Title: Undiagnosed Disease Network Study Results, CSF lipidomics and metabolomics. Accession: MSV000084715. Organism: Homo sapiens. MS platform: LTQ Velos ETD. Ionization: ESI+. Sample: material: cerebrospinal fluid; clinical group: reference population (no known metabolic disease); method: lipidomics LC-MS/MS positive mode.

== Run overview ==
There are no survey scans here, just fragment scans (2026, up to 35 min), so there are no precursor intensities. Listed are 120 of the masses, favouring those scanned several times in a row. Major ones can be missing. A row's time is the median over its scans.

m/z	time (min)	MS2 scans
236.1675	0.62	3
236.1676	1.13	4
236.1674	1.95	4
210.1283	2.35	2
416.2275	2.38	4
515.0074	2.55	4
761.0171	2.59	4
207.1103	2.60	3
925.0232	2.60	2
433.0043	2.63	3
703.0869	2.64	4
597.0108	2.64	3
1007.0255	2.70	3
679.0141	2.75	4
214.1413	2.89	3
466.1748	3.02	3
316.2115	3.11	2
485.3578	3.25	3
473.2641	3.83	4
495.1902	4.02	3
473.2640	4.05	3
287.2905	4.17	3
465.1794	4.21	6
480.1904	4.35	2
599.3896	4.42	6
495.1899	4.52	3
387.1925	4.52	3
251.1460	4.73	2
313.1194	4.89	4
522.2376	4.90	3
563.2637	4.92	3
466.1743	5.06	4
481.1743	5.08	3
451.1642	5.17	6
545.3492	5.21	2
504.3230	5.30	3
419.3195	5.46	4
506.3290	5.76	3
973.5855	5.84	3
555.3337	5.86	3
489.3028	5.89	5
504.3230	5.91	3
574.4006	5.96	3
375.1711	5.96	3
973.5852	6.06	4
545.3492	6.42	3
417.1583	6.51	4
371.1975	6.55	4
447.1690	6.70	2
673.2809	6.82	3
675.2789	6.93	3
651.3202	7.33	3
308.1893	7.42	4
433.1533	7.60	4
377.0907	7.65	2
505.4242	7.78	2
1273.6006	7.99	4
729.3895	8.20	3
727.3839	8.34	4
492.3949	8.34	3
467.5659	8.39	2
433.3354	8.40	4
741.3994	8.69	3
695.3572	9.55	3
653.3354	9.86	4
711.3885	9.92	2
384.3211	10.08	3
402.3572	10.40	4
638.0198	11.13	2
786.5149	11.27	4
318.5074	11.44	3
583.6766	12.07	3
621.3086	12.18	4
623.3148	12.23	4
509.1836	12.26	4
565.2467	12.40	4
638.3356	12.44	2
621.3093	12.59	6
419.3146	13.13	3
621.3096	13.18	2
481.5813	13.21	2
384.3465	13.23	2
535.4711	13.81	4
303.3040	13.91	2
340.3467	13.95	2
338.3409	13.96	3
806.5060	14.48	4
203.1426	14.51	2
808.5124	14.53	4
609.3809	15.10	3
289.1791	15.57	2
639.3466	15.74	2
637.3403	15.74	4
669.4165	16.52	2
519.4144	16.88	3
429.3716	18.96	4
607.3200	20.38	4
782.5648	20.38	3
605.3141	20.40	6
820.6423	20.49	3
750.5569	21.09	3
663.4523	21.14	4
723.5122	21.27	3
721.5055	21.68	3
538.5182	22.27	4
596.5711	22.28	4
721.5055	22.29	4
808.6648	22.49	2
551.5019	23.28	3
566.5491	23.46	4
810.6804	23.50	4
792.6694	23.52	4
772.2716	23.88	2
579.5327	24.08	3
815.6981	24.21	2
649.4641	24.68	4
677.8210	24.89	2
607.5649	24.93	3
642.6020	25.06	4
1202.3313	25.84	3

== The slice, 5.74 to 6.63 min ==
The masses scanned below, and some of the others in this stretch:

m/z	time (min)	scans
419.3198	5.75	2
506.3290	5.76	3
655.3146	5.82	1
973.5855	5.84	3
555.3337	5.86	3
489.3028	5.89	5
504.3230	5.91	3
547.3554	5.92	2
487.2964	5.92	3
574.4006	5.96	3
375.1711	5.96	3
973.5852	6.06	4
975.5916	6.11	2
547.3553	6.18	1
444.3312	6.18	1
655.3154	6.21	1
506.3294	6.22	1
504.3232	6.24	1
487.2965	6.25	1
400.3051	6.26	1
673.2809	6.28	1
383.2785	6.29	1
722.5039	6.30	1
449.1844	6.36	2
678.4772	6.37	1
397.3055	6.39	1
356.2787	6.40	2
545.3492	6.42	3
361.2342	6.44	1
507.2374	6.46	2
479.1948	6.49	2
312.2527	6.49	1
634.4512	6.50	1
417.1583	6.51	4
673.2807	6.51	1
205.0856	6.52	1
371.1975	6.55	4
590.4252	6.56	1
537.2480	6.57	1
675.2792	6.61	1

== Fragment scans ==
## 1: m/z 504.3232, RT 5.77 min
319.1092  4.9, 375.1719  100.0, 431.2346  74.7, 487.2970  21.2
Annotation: [M+NH4]+ of C29H43O4P; best candidate, uncertain: CC(C)(C)c1cc2c(c(C(C)(C)C)c1)OP(=O)(O)Oc1c(cc(C(C)(C)C)cc1C(C)(C)C)C2. (p = 0.62).
Assigned peaks: 319.1092 C17H20O4P+ loss of C12H27N | 375.1719 C21H28O4P+ loss of C8H19N | 431.2346 C25H36O4P+ loss of C4H11N | 487.2970 C29H44O4P+ loss of NH3
Ranked candidates for C29H43O4P [M+NH4]+: CC(C)(C)c1cc2c(c(C(C)(C)C)c1)OP(=O)(O)Oc1c(cc(C(C)(C)C)cc1C(C)(C)C)C2, p=0.62 | not listed, p=0.38

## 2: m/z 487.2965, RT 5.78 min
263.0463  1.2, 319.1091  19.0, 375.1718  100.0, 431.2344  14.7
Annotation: [M+H]+ of C29H43O4P; best candidate, uncertain: CC(C)(C)c1cc2c(c(C(C)(C)C)c1)OP(=O)(O)Oc1c(cc(C(C)(C)C)cc1C(C)(C)C)C2. (p = 0.54). Likely class: Organic phosphoric acids and derivatives.
Assigned peaks: 319.1091 C17H20O4P+ loss of C12H24 | 375.1718 C21H28O4P+ loss of C8H16 | 431.2344 C25H36O4P+ loss of C4H8
Ranked candidates for C29H43O4P [M+H]+: CC(C)(C)c1cc2c(c(C(C)(C)C)c1)OP(=O)(O)Oc1c(cc(C(C)(C)C)cc1C(C)(C)C)C2, p=0.54 | CC(C)(C)c1ccc2c(C(C)(C)C)c1Cc1c(C(C)(C)C)ccc(c1C(C)(C)C)OP(=O)(O)O2, p=0.04 | COP1(=O)Oc2c(cc(C(C)(C)C)cc2C(C)(C)C)-c2cc(C(C)(C)C)cc(C(C)(C)C)c2O1, p=0.04 | CC(C)(C)c1cc2c(c(C(C)(C)C)c1)Cc1c(cc(C(C)(C)C)cc1C(C)(C)C)OP(=O)(O)O2, p=0.04 | not listed, p=0.34

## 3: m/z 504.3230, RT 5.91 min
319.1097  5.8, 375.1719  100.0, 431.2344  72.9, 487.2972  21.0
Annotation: [M+NH4]+ of C29H43O4P; best candidate, uncertain: CC(C)(C)c1cc2c(c(C(C)(C)C)c1)OP(=O)(O)Oc1c(cc(C(C)(C)C)cc1C(C)(C)C)C2. (p = 0.62).
Assigned peaks: 319.1097 C17H20O4P+ loss of C12H27N | 375.1719 C21H28O4P+ loss of C8H19N | 431.2344 C25H36O4P+ loss of C4H11N | 487.2972 C29H44O4P+ loss of NH3
Ranked candidates for C29H43O4P [M+NH4]+: CC(C)(C)c1cc2c(c(C(C)(C)C)c1)OP(=O)(O)Oc1c(cc(C(C)(C)C)cc1C(C)(C)C)C2, p=0.62 | not listed, p=0.38

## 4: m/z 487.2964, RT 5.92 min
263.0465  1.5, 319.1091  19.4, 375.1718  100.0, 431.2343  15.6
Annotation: [M+H]+ of C29H43O4P; best candidate, uncertain: CC(C)(C)c1cc2c(c(C(C)(C)C)c1)OP(=O)(O)Oc1c(cc(C(C)(C)C)cc1C(C)(C)C)C2. (p = 0.54). Likely class: Organic phosphoric acids and derivatives.
Assigned peaks: 319.1091 C17H20O4P+ loss of C12H24 | 375.1718 C21H28O4P+ loss of C8H16 | 431.2343 C25H36O4P+ loss of C4H8
Ranked candidates for C29H43O4P [M+H]+: CC(C)(C)c1cc2c(c(C(C)(C)C)c1)OP(=O)(O)Oc1c(cc(C(C)(C)C)cc1C(C)(C)C)C2, p=0.54 | CC(C)(C)c1ccc2c(C(C)(C)C)c1Cc1c(C(C)(C)C)ccc(c1C(C)(C)C)OP(=O)(O)O2, p=0.04 | COP1(=O)Oc2c(cc(C(C)(C)C)cc2C(C)(C)C)-c2cc(C(C)(C)C)cc(C(C)(C)C)c2O1, p=0.04 | CC(C)(C)c1cc2c(c(C(C)(C)C)c1)Cc1c(cc(C(C)(C)C)cc1C(C)(C)C)OP(=O)(O)O2, p=0.04 | not listed, p=0.34

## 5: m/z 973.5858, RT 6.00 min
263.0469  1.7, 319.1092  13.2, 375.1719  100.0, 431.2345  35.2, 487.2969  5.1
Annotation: Tentative composition C58H87O8P2+. This scan alone may not settle the call. (p = 0.81)

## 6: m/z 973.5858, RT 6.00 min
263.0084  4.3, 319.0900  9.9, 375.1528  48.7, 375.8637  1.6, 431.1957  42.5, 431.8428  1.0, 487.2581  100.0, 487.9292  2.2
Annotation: Tentative composition C58H87O8P2+. This scan alone may not settle the call. (p = 0.81)

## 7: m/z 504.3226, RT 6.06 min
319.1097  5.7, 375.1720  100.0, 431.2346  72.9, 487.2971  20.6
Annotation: [M+NH4]+ of C29H43O4P; best candidate, uncertain: CC(C)(C)c1cc2c(c(C(C)(C)C)c1)OP(=O)(O)Oc1c(cc(C(C)(C)C)cc1C(C)(C)C)C2. (p = 0.62).
Assigned peaks: 319.1097 C17H20O4P+ loss of C12H27N | 375.1720 C21H28O4P+ loss of C8H19N | 431.2346 C25H36O4P+ loss of C4H11N | 487.2971 C29H44O4P+ loss of NH3
Ranked candidates for C29H43O4P [M+NH4]+: CC(C)(C)c1cc2c(c(C(C)(C)C)c1)OP(=O)(O)Oc1c(cc(C(C)(C)C)cc1C(C)(C)C)C2, p=0.62 | not listed, p=0.38

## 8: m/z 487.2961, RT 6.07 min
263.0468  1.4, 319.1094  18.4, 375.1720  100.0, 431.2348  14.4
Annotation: [M+H]+ of C29H43O4P; best candidate, uncertain: CC(C)(C)c1cc2c(c(C(C)(C)C)c1)OP(=O)(O)Oc1c(cc(C(C)(C)C)cc1C(C)(C)C)C2. (p = 0.54). Likely class: Organic phosphoric acids and derivatives.
Assigned peaks: 319.1094 C17H20O4P+ loss of C12H24 | 375.1720 C21H28O4P+ loss of C8H16 | 431.2348 C25H36O4P+ loss of C4H8
Ranked candidates for C29H43O4P [M+H]+: CC(C)(C)c1cc2c(c(C(C)(C)C)c1)OP(=O)(O)Oc1c(cc(C(C)(C)C)cc1C(C)(C)C)C2, p=0.54 | CC(C)(C)c1ccc2c(C(C)(C)C)c1Cc1c(C(C)(C)C)ccc(c1C(C)(C)C)OP(=O)(O)O2, p=0.04 | COP1(=O)Oc2c(cc(C(C)(C)C)cc2C(C)(C)C)-c2cc(C(C)(C)C)cc(C(C)(C)C)c2O1, p=0.04 | CC(C)(C)c1cc2c(c(C(C)(C)C)c1)Cc1c(cc(C(C)(C)C)cc1C(C)(C)C)OP(=O)(O)O2, p=0.04 | not listed, p=0.34

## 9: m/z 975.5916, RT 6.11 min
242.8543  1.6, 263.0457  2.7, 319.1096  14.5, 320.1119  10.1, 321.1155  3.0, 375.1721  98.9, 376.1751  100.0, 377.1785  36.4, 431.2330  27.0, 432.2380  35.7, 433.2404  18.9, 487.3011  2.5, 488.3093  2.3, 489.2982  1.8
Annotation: Tentative composition C58H87O8P2+. The selected precursor is its M+2 isotope peak. (p = 0.66)

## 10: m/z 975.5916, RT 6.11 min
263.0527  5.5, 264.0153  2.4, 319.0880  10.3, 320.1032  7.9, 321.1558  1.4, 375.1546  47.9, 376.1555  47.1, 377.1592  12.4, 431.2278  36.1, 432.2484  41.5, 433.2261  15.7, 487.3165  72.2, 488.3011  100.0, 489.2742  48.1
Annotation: Tentative composition C58H87O8P2+. The selected precursor is its M+2 isotope peak. (p = 0.58)

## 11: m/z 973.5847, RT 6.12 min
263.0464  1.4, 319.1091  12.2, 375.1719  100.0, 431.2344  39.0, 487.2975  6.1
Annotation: Tentative composition C58H87O8P2+. This scan alone may not settle the call. (p = 0.81)

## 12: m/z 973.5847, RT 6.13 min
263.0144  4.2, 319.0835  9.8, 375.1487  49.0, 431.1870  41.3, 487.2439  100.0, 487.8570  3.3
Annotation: Tentative composition C58H87O8P2+. This scan alone may not settle the call. (p = 0.80)

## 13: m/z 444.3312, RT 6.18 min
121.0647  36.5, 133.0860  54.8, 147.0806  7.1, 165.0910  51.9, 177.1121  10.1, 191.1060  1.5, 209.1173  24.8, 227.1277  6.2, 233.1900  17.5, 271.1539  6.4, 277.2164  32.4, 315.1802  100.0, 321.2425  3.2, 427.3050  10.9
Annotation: [M+NH4]+ of C24H42O6, probably CC(C)(C)CC(C)(C)c1ccc(OCCOCCOCCOCCOCCO)cc1. (p = 0.71). Likely class: Benzene and substituted derivatives.
Assigned peaks: 121.0647 C8H9O+ | 147.0806 C10H11O+ | 165.0910 C10H13O2+ | 209.1173 C12H17O3+ | 227.1277 C12H19O4+ | 233.1900 C16H25O+ (piece *CCOc1ccc(C(C)(C)CC(C)(C)C)cc1) | 271.1539 C14H23O5+ loss of C10H23NO | 315.1802 C16H27O6+ (piece *c1ccc(OCCOCCOCCOCCOCCO)cc1) | 427.3050 C24H43O6+ loss of NH3
Ranked candidates for C24H42O6 [M+NH4]+: CC(C)(C)CC(C)(C)c1ccc(OCCOCCOCCOCCOCCO)cc1, p=0.71 | CCCCCC(C)(C)c1ccc(OCCOCCOCCOCCOCCO)cc1, p=0.04 | not listed, p=0.25

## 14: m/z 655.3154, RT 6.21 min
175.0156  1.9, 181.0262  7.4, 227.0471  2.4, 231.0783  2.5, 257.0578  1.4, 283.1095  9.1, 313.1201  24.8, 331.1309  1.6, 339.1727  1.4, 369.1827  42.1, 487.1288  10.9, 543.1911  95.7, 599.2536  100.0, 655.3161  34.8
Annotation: Precursor loses C4H8 to 599.2536. Tentative formulas, best first: C40H44N2NaO5+, score 0.32. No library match.

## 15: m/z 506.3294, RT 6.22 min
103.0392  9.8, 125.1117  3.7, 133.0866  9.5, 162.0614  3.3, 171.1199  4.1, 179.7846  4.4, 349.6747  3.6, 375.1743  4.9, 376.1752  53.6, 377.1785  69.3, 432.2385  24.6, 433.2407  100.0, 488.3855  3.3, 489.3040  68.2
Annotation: Tentative composition C29H47NO4P+. The selected precursor is its M+2 isotope peak. (p = 0.68)

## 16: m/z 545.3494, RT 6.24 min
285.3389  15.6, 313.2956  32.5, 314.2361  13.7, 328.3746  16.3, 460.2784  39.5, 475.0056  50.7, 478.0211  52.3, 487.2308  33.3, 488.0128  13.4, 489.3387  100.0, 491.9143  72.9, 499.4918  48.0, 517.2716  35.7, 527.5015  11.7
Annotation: Tentative composition C31H50N2O4P+. This ion alone may not settle the call. Some main peaks are unassigned, so the spectrum may be mixed.

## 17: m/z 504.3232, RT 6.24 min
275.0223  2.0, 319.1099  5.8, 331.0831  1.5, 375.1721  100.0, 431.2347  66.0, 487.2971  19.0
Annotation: [M+NH4]+ of C29H43O4P; best candidate, uncertain: CC(C)(C)c1cc2c(c(C(C)(C)C)c1)OP(=O)(O)Oc1c(cc(C(C)(C)C)cc1C(C)(C)C)C2. (p = 0.62).
Assigned peaks: 319.1099 C17H20O4P+ loss of C12H27N | 375.1721 C21H28O4P+ loss of C8H19N | 431.2347 C25H36O4P+ loss of C4H11N | 487.2971 C29H44O4P+ loss of NH3
Ranked candidates for C29H43O4P [M+NH4]+: CC(C)(C)c1cc2c(c(C(C)(C)C)c1)OP(=O)(O)Oc1c(cc(C(C)(C)C)cc1C(C)(C)C)C2, p=0.62 | not listed, p=0.38

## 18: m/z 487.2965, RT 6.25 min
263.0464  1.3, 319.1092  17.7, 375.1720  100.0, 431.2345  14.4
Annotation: [M+H]+ of C29H43O4P; best candidate, uncertain: CC(C)(C)c1cc2c(c(C(C)(C)C)c1)OP(=O)(O)Oc1c(cc(C(C)(C)C)cc1C(C)(C)C)C2. (p = 0.54). Likely class: Organic phosphoric acids and derivatives.
Assigned peaks: 319.1092 C17H20O4P+ loss of C12H24 | 375.1720 C21H28O4P+ loss of C8H16 | 431.2345 C25H36O4P+ loss of C4H8
Ranked candidates for C29H43O4P [M+H]+: CC(C)(C)c1cc2c(c(C(C)(C)C)c1)OP(=O)(O)Oc1c(cc(C(C)(C)C)cc1C(C)(C)C)C2, p=0.54 | CC(C)(C)c1ccc2c(C(C)(C)C)c1Cc1c(C(C)(C)C)ccc(c1C(C)(C)C)OP(=O)(O)O2, p=0.04 | COP1(=O)Oc2c(cc(C(C)(C)C)cc2C(C)(C)C)-c2cc(C(C)(C)C)cc(C(C)(C)C)c2O1, p=0.04 | CC(C)(C)c1cc2c(c(C(C)(C)C)c1)Cc1c(cc(C(C)(C)C)cc1C(C)(C)C)OP(=O)(O)O2, p=0.04 | not listed, p=0.34

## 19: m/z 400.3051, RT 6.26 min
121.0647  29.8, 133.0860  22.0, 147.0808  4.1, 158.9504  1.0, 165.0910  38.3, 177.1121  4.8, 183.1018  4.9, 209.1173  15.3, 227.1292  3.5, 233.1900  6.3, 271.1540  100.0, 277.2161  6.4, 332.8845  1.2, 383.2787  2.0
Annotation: [M+NH4]+ of C22H38O5; best candidate, uncertain: Triton X-45(n=4), CC(C)(C)CC(C)(C)c1ccc(OCCOCCOCCOCCO)cc1. (p = 0.64).
Assigned peaks: 121.0647 C8H9O+ | 147.0808 C10H11O+ | 165.0910 C10H13O2+ | 183.1018 C10H15O3+ | 209.1173 C12H17O3+ | 271.1540 C14H23O5+ loss of C8H19N
Ranked candidates for C22H38O5 [M+NH4]+: Triton X-45(n=4), CC(C)(C)CC(C)(C)c1ccc(OCCOCCOCCOCCO)cc1, p=0.64 | CCCCCC(C)(C)c1ccc(OCCOCCOCCOCCO)cc1, p=0.04 | not listed, p=0.32

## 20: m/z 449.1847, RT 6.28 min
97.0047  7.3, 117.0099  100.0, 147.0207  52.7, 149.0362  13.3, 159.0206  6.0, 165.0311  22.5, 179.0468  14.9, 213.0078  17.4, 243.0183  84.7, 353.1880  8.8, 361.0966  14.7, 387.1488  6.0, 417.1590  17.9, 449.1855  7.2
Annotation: Tentative composition C20H35O7P2+. (p = 0.58).
Assigned peaks: 97.0047 CH6O3P+ | 147.0207 C5H8O3P+ | 149.0362 C5H10O3P+ | 159.0206 C6H8O3P+ | 165.0311 C5H10O4P+ | 179.0468 C6H12O4P+ | 213.0078 C5H11O5P2+ | 243.0183 C6H13O6P2+ | 353.1880 C19H30O4P+ loss of CH5O3P | 361.0966 C15H23O6P2+ loss of C5H12O | 387.1488 C18H29O5P2+ loss of C2H6O2 | 417.1590 C19H31O6P2+ loss of CH4O | 449.1855 C20H35O7P2+ (precursor)

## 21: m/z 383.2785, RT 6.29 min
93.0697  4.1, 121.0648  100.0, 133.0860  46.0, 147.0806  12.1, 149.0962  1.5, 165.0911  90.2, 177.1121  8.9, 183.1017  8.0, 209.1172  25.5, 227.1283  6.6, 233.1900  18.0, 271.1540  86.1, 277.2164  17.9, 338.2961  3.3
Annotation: Elutes with scan 19, and the two masses fit one molecule, C22H38O5, as [M+NH4]+ there and [M+H]+ here. [M+H]+ of C22H38O5, probably Triton X-45(n=4), CC(C)(C)CC(C)(C)c1ccc(OCCOCCOCCOCCO)cc1. (p = 0.75). Likely class: Benzene and substituted derivatives.
Assigned peaks: 93.0697 C7H9+ | 121.0648 C8H9O+ | 147.0806 C10H11O+ | 165.0911 C10H13O2+ | 183.1017 C10H15O3+ | 209.1172 C12H17O3+ loss of C10H22O2 | 227.1283 C12H19O4+ loss of C10H20O | 233.1900 C16H25O+ (piece *CCOc1ccc(C(C)(C)CC(C)(C)C)cc1) | 271.1540 C14H23O5+ (piece *c1ccc(OCCOCCOCCOCCO)cc1) | 277.2164 C18H29O2+ (piece *CCOCCOc1ccc(C(C)(C)CC(C)(C)C)cc1)
Ranked candidates for C22H38O5 [M+H]+: Triton X-45(n=4), CC(C)(C)CC(C)(C)c1ccc(OCCOCCOCCOCCO)cc1, p=0.75 | not listed, p=0.25

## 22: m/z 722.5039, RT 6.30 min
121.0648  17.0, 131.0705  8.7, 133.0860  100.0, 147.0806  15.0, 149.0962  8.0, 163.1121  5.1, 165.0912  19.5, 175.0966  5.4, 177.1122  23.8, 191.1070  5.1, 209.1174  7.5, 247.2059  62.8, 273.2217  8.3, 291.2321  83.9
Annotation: [M+NH4]+ of C37H68O12; a weak lead is CCCCCCCCCc1ccc(OCCOCCOCCOCCOCCOCCOCCOCCOCCOCCOCCO)cc1 or something close to it. (p = 0.53). Likely class: Phenol ethers.
Assigned peaks: 121.0648 C8H9O+ | 131.0705 C6H11O3+ | 133.0860 C6H13O3+ | 147.0806 C10H11O+ | 149.0962 C10H13O+ | 163.1121 C11H15O+ | 165.0912 C10H13O2+ | 175.0966 C8H15O4+ | 177.1122 C8H17O4+ | 191.1070 C12H15O2+ | 209.1174 C12H17O3+ | 247.2059 C17H27O+ | 273.2217 C19H29O+ | 291.2321 C19H31O2+
Ranked candidates for C37H68O12 [M+NH4]+: CCCCCCCCCc1ccc(OCCOCCOCCOCCOCCOCCOCCOCCOCCOCCOCCO)cc1, p=0.39 | CCCCCCC(C)(C)c1ccc(OCCOCCOCCOCCOCCOCCOCCOCCOCCOCCOCCO)cc1, p=0.05 | CCC(C)CCC(CC)c1ccc(OCCOCCOCCOCCOCCOCCOCCOCCOCCOCCOCCO)cc1, p=0.05 | CCCCCC(C)(CC)c1ccc(OCCOCCOCCOCCOCCOCCOCCOCCOCCOCCOCCO)cc1, p=0.04 | not listed, p=0.47

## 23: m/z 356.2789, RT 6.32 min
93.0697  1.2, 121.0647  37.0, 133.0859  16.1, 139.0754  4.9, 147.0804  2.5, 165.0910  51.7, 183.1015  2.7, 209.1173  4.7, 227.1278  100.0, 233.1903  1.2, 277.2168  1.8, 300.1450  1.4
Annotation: [M+NH4]+ of C20H34O4; a weak lead is CC(C)(C)CC(C)(C)c1ccc(OCCOCCOCCO)cc1 or something close to it. (p = 0.52). Likely class: Benzene and substituted derivatives.
Assigned peaks: 121.0647 C8H9O+ | 139.0754 C8H11O2+ | 165.0910 C10H13O2+ | 227.1278 C12H19O4+ loss of C8H19N
Ranked candidates for C20H34O4 [M+NH4]+: CC(C)(C)CC(C)(C)c1ccc(OCCOCCOCCO)cc1, p=0.41 | CCCCCC(C)(C)c1ccc(OCCOCCOCCO)cc1, p=0.06 | not listed, p=0.53

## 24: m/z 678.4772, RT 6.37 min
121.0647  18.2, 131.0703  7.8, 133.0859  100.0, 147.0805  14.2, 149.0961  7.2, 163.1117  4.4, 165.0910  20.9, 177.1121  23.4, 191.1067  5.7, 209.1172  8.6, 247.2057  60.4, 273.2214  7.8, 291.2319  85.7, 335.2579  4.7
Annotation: [M+NH4]+ of C35H64O11; a weak lead is CCCCCCCCCc1ccc(OCCOCCOCCOCCOCCOCCOCCOCCOCCOCCO)cc1 or something close to it. (p = 0.52). Likely class: Phenol ethers. This scan alone may not settle the call.
Assigned peaks: 121.0647 C8H9O+ | 131.0703 C6H11O3+ | 133.0859 C6H13O3+ | 147.0805 C10H11O+ | 149.0961 C10H13O+ | 163.1117 C11H15O+ | 165.0910 C10H13O2+ | 177.1121 C8H17O4+ | 191.1067 C12H15O2+ | 209.1172 C12H17O3+ | 247.2057 C17H27O+ | 273.2214 C19H29O+ | 291.2319 C19H31O2+ | 335.2579 C21H35O3+
Ranked candidates for C35H64O11 [M+NH4]+: CCCCCCCCCc1ccc(OCCOCCOCCOCCOCCOCCOCCOCCOCCOCCO)cc1, p=0.30 | CC(C)CC(C)CC(C)c1ccc(OCCOCCOCCOCCOCCOCCOCCOCCOCCOCCO)cc1, p=0.05 | CCC(C)CCC(CC)c1ccc(OCCOCCOCCOCCOCCOCCOCCOCCOCCOCCO)cc1, p=0.05 | CCCCCCC(C)(C)c1ccc(OCCOCCOCCOCCOCCOCCOCCOCCOCCOCCO)cc1, p=0.03 | CC(C)CCCCCCc1ccc(OCCOCCOCCOCCOCCOCCOCCOCCOCCOCCO)cc1, p=0.03 | not listed, p=0.54

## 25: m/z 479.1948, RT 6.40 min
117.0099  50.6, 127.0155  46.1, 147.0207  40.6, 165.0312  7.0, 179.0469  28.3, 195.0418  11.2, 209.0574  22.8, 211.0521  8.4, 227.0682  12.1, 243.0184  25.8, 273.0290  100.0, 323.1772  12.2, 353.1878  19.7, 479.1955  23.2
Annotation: Ion C21H37O8P2+, likely [M+H]+ of C21H36O8P2; structure open. (p = 0.81).
Assigned peaks: 127.0155 C2H8O4P+ | 147.0207 C5H8O3P+ | 165.0312 C5H10O4P+ | 179.0469 C6H12O4P+ | 195.0418 C6H12O5P+ | 209.0574 C7H14O5P+ | 211.0521 C10H12O3P+ | 243.0184 C6H13O6P2+ | 273.0290 C7H15O7P2+ | 323.1772 C18H28O3P+ loss of C3H9O5P | 353.1878 C19H30O4P+ loss of C2H7O4P | 479.1955 C21H37O8P2+ (precursor)
Ranked candidates for C21H36O8P2 [M+H]+: COP(=O)(OC)OCC1(CO)COP(Oc2ccc(C(C)(C)C)cc2C(C)(C)C)OC1 (in silico), p=0.13 | not listed, p=0.87

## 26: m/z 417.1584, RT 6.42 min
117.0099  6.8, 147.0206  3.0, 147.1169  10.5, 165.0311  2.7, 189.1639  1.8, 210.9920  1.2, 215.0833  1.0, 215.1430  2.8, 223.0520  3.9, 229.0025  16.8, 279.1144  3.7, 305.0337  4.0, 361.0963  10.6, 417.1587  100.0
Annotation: [M+H]+ of C19H30O6P2; best candidate, uncertain: CC(C)(C)c1ccc(OP2OCC3(COP(O)OC3)CO2)c(C(C)(C)C)c1. (p = 0.58).
Assigned peaks: 147.0206 C5H8O3P+ | 147.1169 C11H15+ | 189.1639 C14H21+ | 210.9920 C5H9O5P2+ | 215.0833 C10H16O3P+ | 215.1430 C15H19O+ | 229.0025 C5H11O6P2+ loss of C14H20 | 305.0337 C11H15O6P2+ loss of C8H16 | 361.0963 C15H23O6P2+ loss of C4H8 | 417.1587 C19H31O6P2+ (precursor)
Ranked candidates for C19H30O6P2 [M+H]+: CC(C)(C)c1ccc(OP2OCC3(COP(O)OC3)CO2)c(C(C)(C)C)c1, p=0.58 | not listed, p=0.42

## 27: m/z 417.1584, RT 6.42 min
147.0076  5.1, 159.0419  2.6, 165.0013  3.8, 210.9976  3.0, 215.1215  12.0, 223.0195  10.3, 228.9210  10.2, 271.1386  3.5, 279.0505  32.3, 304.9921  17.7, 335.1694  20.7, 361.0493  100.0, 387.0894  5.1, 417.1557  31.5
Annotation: Tentative composition C19H31O6P2+. This scan alone may not settle the call. Some main peaks are unassigned, so the spectrum may be mixed.

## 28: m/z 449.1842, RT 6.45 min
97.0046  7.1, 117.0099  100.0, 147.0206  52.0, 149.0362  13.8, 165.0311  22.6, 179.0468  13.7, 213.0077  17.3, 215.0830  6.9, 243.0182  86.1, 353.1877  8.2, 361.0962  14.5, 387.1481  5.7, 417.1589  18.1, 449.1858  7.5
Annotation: Tentative composition C20H35O7P2+. (p = 0.58).
Assigned peaks: 97.0046 CH6O3P+ | 147.0206 C5H8O3P+ | 149.0362 C5H10O3P+ | 165.0311 C5H10O4P+ | 179.0468 C6H12O4P+ | 213.0077 C5H11O5P2+ | 215.0830 C10H16O3P+ | 243.0182 C6H13O6P2+ | 353.1877 C19H30O4P+ loss of CH5O3P | 361.0962 C15H23O6P2+ loss of C5H12O | 387.1481 C18H29O5P2+ loss of C2H6O2 | 417.1589 C19H31O6P2+ loss of CH4O | 449.1858 C20H35O7P2+ (precursor)

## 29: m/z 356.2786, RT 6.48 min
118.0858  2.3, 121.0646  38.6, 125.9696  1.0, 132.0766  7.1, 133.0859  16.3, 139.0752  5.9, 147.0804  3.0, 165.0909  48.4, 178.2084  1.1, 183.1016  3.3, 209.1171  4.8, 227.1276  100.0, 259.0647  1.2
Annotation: [M+NH4]+ of C20H34O4; a weak lead is CC(C)(C)CC(C)(C)c1ccc(OCCOCCOCCO)cc1 or something close to it. (p = 0.52). Likely class: Benzene and substituted derivatives.
Assigned peaks: 121.0646 C8H9O+ | 139.0752 C8H11O2+ | 165.0909 C10H13O2+ | 227.1276 C12H19O4+ loss of C8H19N
Ranked candidates for C20H34O4 [M+NH4]+: CC(C)(C)CC(C)(C)c1ccc(OCCOCCOCCO)cc1, p=0.41 | CCCCCC(C)(C)c1ccc(OCCOCCOCCO)cc1, p=0.06 | not listed, p=0.53

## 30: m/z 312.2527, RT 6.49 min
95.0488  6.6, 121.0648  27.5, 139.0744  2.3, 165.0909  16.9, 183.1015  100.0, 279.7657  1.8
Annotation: [M+NH4]+ of C18H30O3; best candidate, uncertain: NP-40, CC(C)(C)CC(C)(C)c1ccc(OCCOCCO)cc1. (p = 0.50).
Assigned peaks: 95.0488 C6H7O+ | 121.0648 C8H9O+ | 165.0909 C10H13O2+ | 183.1015 C10H15O3+ loss of C8H19N
Ranked candidates for C18H30O3 [M+NH4]+: NP-40, CC(C)(C)CC(C)(C)c1ccc(OCCOCCO)cc1, p=0.50 | not listed, p=0.50

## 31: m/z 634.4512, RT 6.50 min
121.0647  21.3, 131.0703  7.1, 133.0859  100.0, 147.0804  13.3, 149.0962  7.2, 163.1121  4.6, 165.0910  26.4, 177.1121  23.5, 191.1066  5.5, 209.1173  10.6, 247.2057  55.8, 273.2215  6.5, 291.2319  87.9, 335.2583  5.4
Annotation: [M+NH4]+ of C33H60O10; best candidate, uncertain: Nonoxynol-9, CCCCCCCCCc1ccc(OCCOCCOCCOCCOCCOCCOCCOCCOCCO)cc1. (p = 0.52). Likely class: Phenol ethers.
Assigned peaks: 121.0647 C8H9O+ | 131.0703 C6H11O3+ | 133.0859 C6H13O3+ | 147.0804 C10H11O+ | 149.0962 C10H13O+ | 163.1121 C11H15O+ | 165.0910 C10H13O2+ | 177.1121 C8H17O4+ | 191.1066 C12H15O2+ | 209.1173 C12H17O3+ | 247.2057 C17H27O+ | 273.2215 C19H29O+ | 291.2319 C19H31O2+ | 335.2583 C21H35O3+
Ranked candidates for C33H60O10 [M+NH4]+: Nonoxynol-9, CCCCCCCCCc1ccc(OCCOCCOCCOCCOCCOCCOCCOCCOCCO)cc1, p=0.52 | CCC(C)CCC(CC)c1ccc(OCCOCCOCCOCCOCCOCCOCCOCCOCCO)cc1, p=0.07 | CCC(C)CC(C)(CC)c1ccc(OCCOCCOCCOCCOCCOCCOCCOCCOCCO)cc1, p=0.06 | CCCCCCC(C)(C)c1ccc(OCCOCCOCCOCCOCCOCCOCCOCCOCCO)cc1, p=0.05 | not listed, p=0.30

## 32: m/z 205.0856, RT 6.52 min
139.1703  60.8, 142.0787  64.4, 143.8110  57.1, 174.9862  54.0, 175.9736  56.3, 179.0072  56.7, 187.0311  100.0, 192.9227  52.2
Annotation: Tentative composition C12H13O3+. This scan alone may not settle the call.

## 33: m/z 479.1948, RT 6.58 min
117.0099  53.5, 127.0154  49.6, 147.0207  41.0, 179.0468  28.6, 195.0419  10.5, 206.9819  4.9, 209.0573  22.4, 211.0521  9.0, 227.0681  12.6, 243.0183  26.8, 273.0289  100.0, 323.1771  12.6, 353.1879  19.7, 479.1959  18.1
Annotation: Ion C21H37O8P2+, likely [M+H]+ of C21H36O8P2; structure open. (p = 0.81).
Assigned peaks: 127.0154 C2H8O4P+ | 147.0207 C5H8O3P+ | 179.0468 C6H12O4P+ | 195.0419 C6H12O5P+ | 206.9819 C2H9O7P2+ | 209.0573 C7H14O5P+ | 211.0521 C10H12O3P+ | 243.0183 C6H13O6P2+ | 273.0289 C7H15O7P2+ | 323.1771 C18H28O3P+ loss of C3H9O5P | 353.1879 C19H30O4P+ loss of C2H7O4P | 479.1959 C21H37O8P2+ (precursor)
Ranked candidates for C21H36O8P2 [M+H]+: COP(=O)(OC)OCC1(CO)COP(Oc2ccc(C(C)(C)C)cc2C(C)(C)C)OC1 (in silico), p=0.13 | not listed, p=0.87

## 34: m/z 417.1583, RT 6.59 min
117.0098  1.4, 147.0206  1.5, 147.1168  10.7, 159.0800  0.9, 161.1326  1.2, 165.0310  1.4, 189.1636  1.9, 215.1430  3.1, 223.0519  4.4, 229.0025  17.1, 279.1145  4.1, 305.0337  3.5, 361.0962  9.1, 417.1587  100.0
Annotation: [M+H]+ of C19H30O6P2; best candidate, uncertain: CC(C)(C)c1ccc(OP2OCC3(COP(O)OC3)CO2)c(C(C)(C)C)c1. (p = 0.58).
Assigned peaks: 147.0206 C5H8O3P+ | 147.1168 C11H15+ | 159.0800 C11H11O+ | 161.1326 C12H17+ | 189.1636 C14H21+ | 215.1430 C15H19O+ | 229.0025 C5H11O6P2+ loss of C14H20 | 305.0337 C11H15O6P2+ loss of C8H16 | 361.0962 C15H23O6P2+ loss of C4H8 | 417.1587 C19H31O6P2+ (precursor)
Ranked candidates for C19H30O6P2 [M+H]+: CC(C)(C)c1ccc(OP2OCC3(COP(O)OC3)CO2)c(C(C)(C)C)c1, p=0.58 | not listed, p=0.42

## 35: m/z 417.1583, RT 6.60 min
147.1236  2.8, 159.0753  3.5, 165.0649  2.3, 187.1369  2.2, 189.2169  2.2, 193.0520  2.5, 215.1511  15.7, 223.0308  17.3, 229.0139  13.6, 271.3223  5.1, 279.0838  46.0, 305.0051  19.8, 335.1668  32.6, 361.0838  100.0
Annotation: Tentative composition C19H31O6P2+. This scan alone may not settle the call.

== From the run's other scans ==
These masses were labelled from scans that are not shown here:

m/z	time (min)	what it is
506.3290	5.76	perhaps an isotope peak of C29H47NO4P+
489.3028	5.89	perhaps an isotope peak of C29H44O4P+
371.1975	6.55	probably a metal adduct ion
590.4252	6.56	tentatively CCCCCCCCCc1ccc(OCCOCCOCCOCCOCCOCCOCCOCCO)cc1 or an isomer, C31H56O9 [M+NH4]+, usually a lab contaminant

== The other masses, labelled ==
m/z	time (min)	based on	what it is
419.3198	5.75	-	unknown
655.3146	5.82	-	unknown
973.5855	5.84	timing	probably [2M+H]+ of the molecule that gives 504.3230 (C29H43O4P), usually a lab contaminant
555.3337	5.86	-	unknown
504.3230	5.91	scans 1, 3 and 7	tentatively CC(C)(C)c1cc2c(c(C(C)(C)C)c1)OP(=O)(O)Oc1c(cc(C(C)(C)C)cc1C(C)(C)C)C2, C29H43O4P [M+NH4]+, usually a lab contaminant
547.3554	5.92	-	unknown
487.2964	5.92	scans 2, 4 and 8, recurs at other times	tentatively CC(C)(C)c1cc2c(c(C(C)(C)C)c1)OP(=O)(O)Oc1c(cc(C(C)(C)C)cc1C(C)(C)C)C2, C29H43O4P [M+H]+, usually a lab contaminant (perhaps background, or a peak's tail)
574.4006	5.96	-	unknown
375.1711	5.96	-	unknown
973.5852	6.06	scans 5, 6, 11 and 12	tentatively C58H87O8P2+
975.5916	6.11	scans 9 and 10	perhaps an isotope peak of C58H87O8P2+
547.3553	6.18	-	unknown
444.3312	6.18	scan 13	likely CC(C)(C)CC(C)(C)c1ccc(OCCOCCOCCOCCOCCO)cc1, C24H42O6 [M+NH4]+, usually a lab contaminant
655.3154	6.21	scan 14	unknown
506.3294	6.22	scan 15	perhaps an isotope peak of C29H47NO4P+
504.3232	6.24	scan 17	tentatively CC(C)(C)c1cc2c(c(C(C)(C)C)c1)OP(=O)(O)Oc1c(cc(C(C)(C)C)cc1C(C)(C)C)C2, C29H43O4P [M+NH4]+, usually a lab contaminant
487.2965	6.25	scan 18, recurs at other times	tentatively CC(C)(C)c1cc2c(c(C(C)(C)C)c1)OP(=O)(O)Oc1c(cc(C(C)(C)C)cc1C(C)(C)C)C2, C29H43O4P [M+H]+, usually a lab contaminant (perhaps background, or a peak's tail)
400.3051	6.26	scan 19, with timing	probably [M+NH4]+ of the molecule that gives 383.2785 (likely Triton X-45(n=4)), usually a lab contaminant
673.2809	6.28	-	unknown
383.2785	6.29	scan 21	likely Triton X-45(n=4), C22H38O5 [M+H]+, usually a lab contaminant
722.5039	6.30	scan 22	tentatively CCCCCCCCCc1ccc(OCCOCCOCCOCCOCCOCCOCCOCCOCCOCCOCCO)cc1 or an isomer, C37H68O12 [M+NH4]+, usually a lab contaminant
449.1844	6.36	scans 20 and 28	tentatively C20H35O7P2+
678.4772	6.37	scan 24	tentatively CCCCCCCCCc1ccc(OCCOCCOCCOCCOCCOCCOCCOCCOCCOCCO)cc1 or an isomer, C35H64O11 [M+NH4]+, usually a lab contaminant
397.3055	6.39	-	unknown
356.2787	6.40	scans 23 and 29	tentatively CC(C)(C)CC(C)(C)c1ccc(OCCOCCOCCO)cc1 or an isomer, C20H34O4 [M+NH4]+, usually a lab contaminant
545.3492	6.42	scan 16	tentatively C31H50N2O4P+ (the spectrum may be mixed)
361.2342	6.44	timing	probably [M+Na]+ of the molecule that gives 356.2787 (tentatively CC(C)(C)CC(C)(C)c1ccc(OCCOCCOCCO)cc1 or an isomer), usually a lab contaminant
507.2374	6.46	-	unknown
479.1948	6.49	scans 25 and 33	probably C21H36O8P2 [M+H]+
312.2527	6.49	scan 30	tentatively NP-40, C18H30O3 [M+NH4]+, usually a lab contaminant
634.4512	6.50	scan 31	tentatively Nonoxynol-9, C33H60O10 [M+NH4]+, usually a lab contaminant
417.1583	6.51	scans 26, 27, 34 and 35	tentatively CC(C)(C)c1ccc(OP2OCC3(COP(O)OC3)CO2)c(C(C)(C)C)c1, C19H30O6P2 [M+H]+, usually a lab contaminant
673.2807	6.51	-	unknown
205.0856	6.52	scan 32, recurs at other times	tentatively C12H13O3+ (perhaps background, or a peak's tail)
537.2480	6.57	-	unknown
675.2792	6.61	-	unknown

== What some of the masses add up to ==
- At 5.91 min, 2 masses probably come from one molecule, tentatively CC(C)(C)c1cc2c(c(C(C)(C)C)c1)OP(=O)(O)Oc1c(cc(C(C)(C)C)cc1C(C)(C)C)C2 (C29H43O4P), usually a lab contaminant: 504.3230 [M+NH4]+ and 973.5855 [2M+H]+.
- At 6.29 min, 2 masses probably come from one molecule, likely Triton X-45(n=4) (C22H38O5), usually a lab contaminant: 383.2785 [M+H]+ and 400.3051 [M+NH4]+.
- At 6.40 min, 2 masses probably come from one molecule, tentatively CC(C)(C)CC(C)(C)c1ccc(OCCOCCOCCO)cc1 or an isomer (C20H34O4), usually a lab contaminant: 356.2787 [M+NH4]+ and 361.2342 [M+Na]+.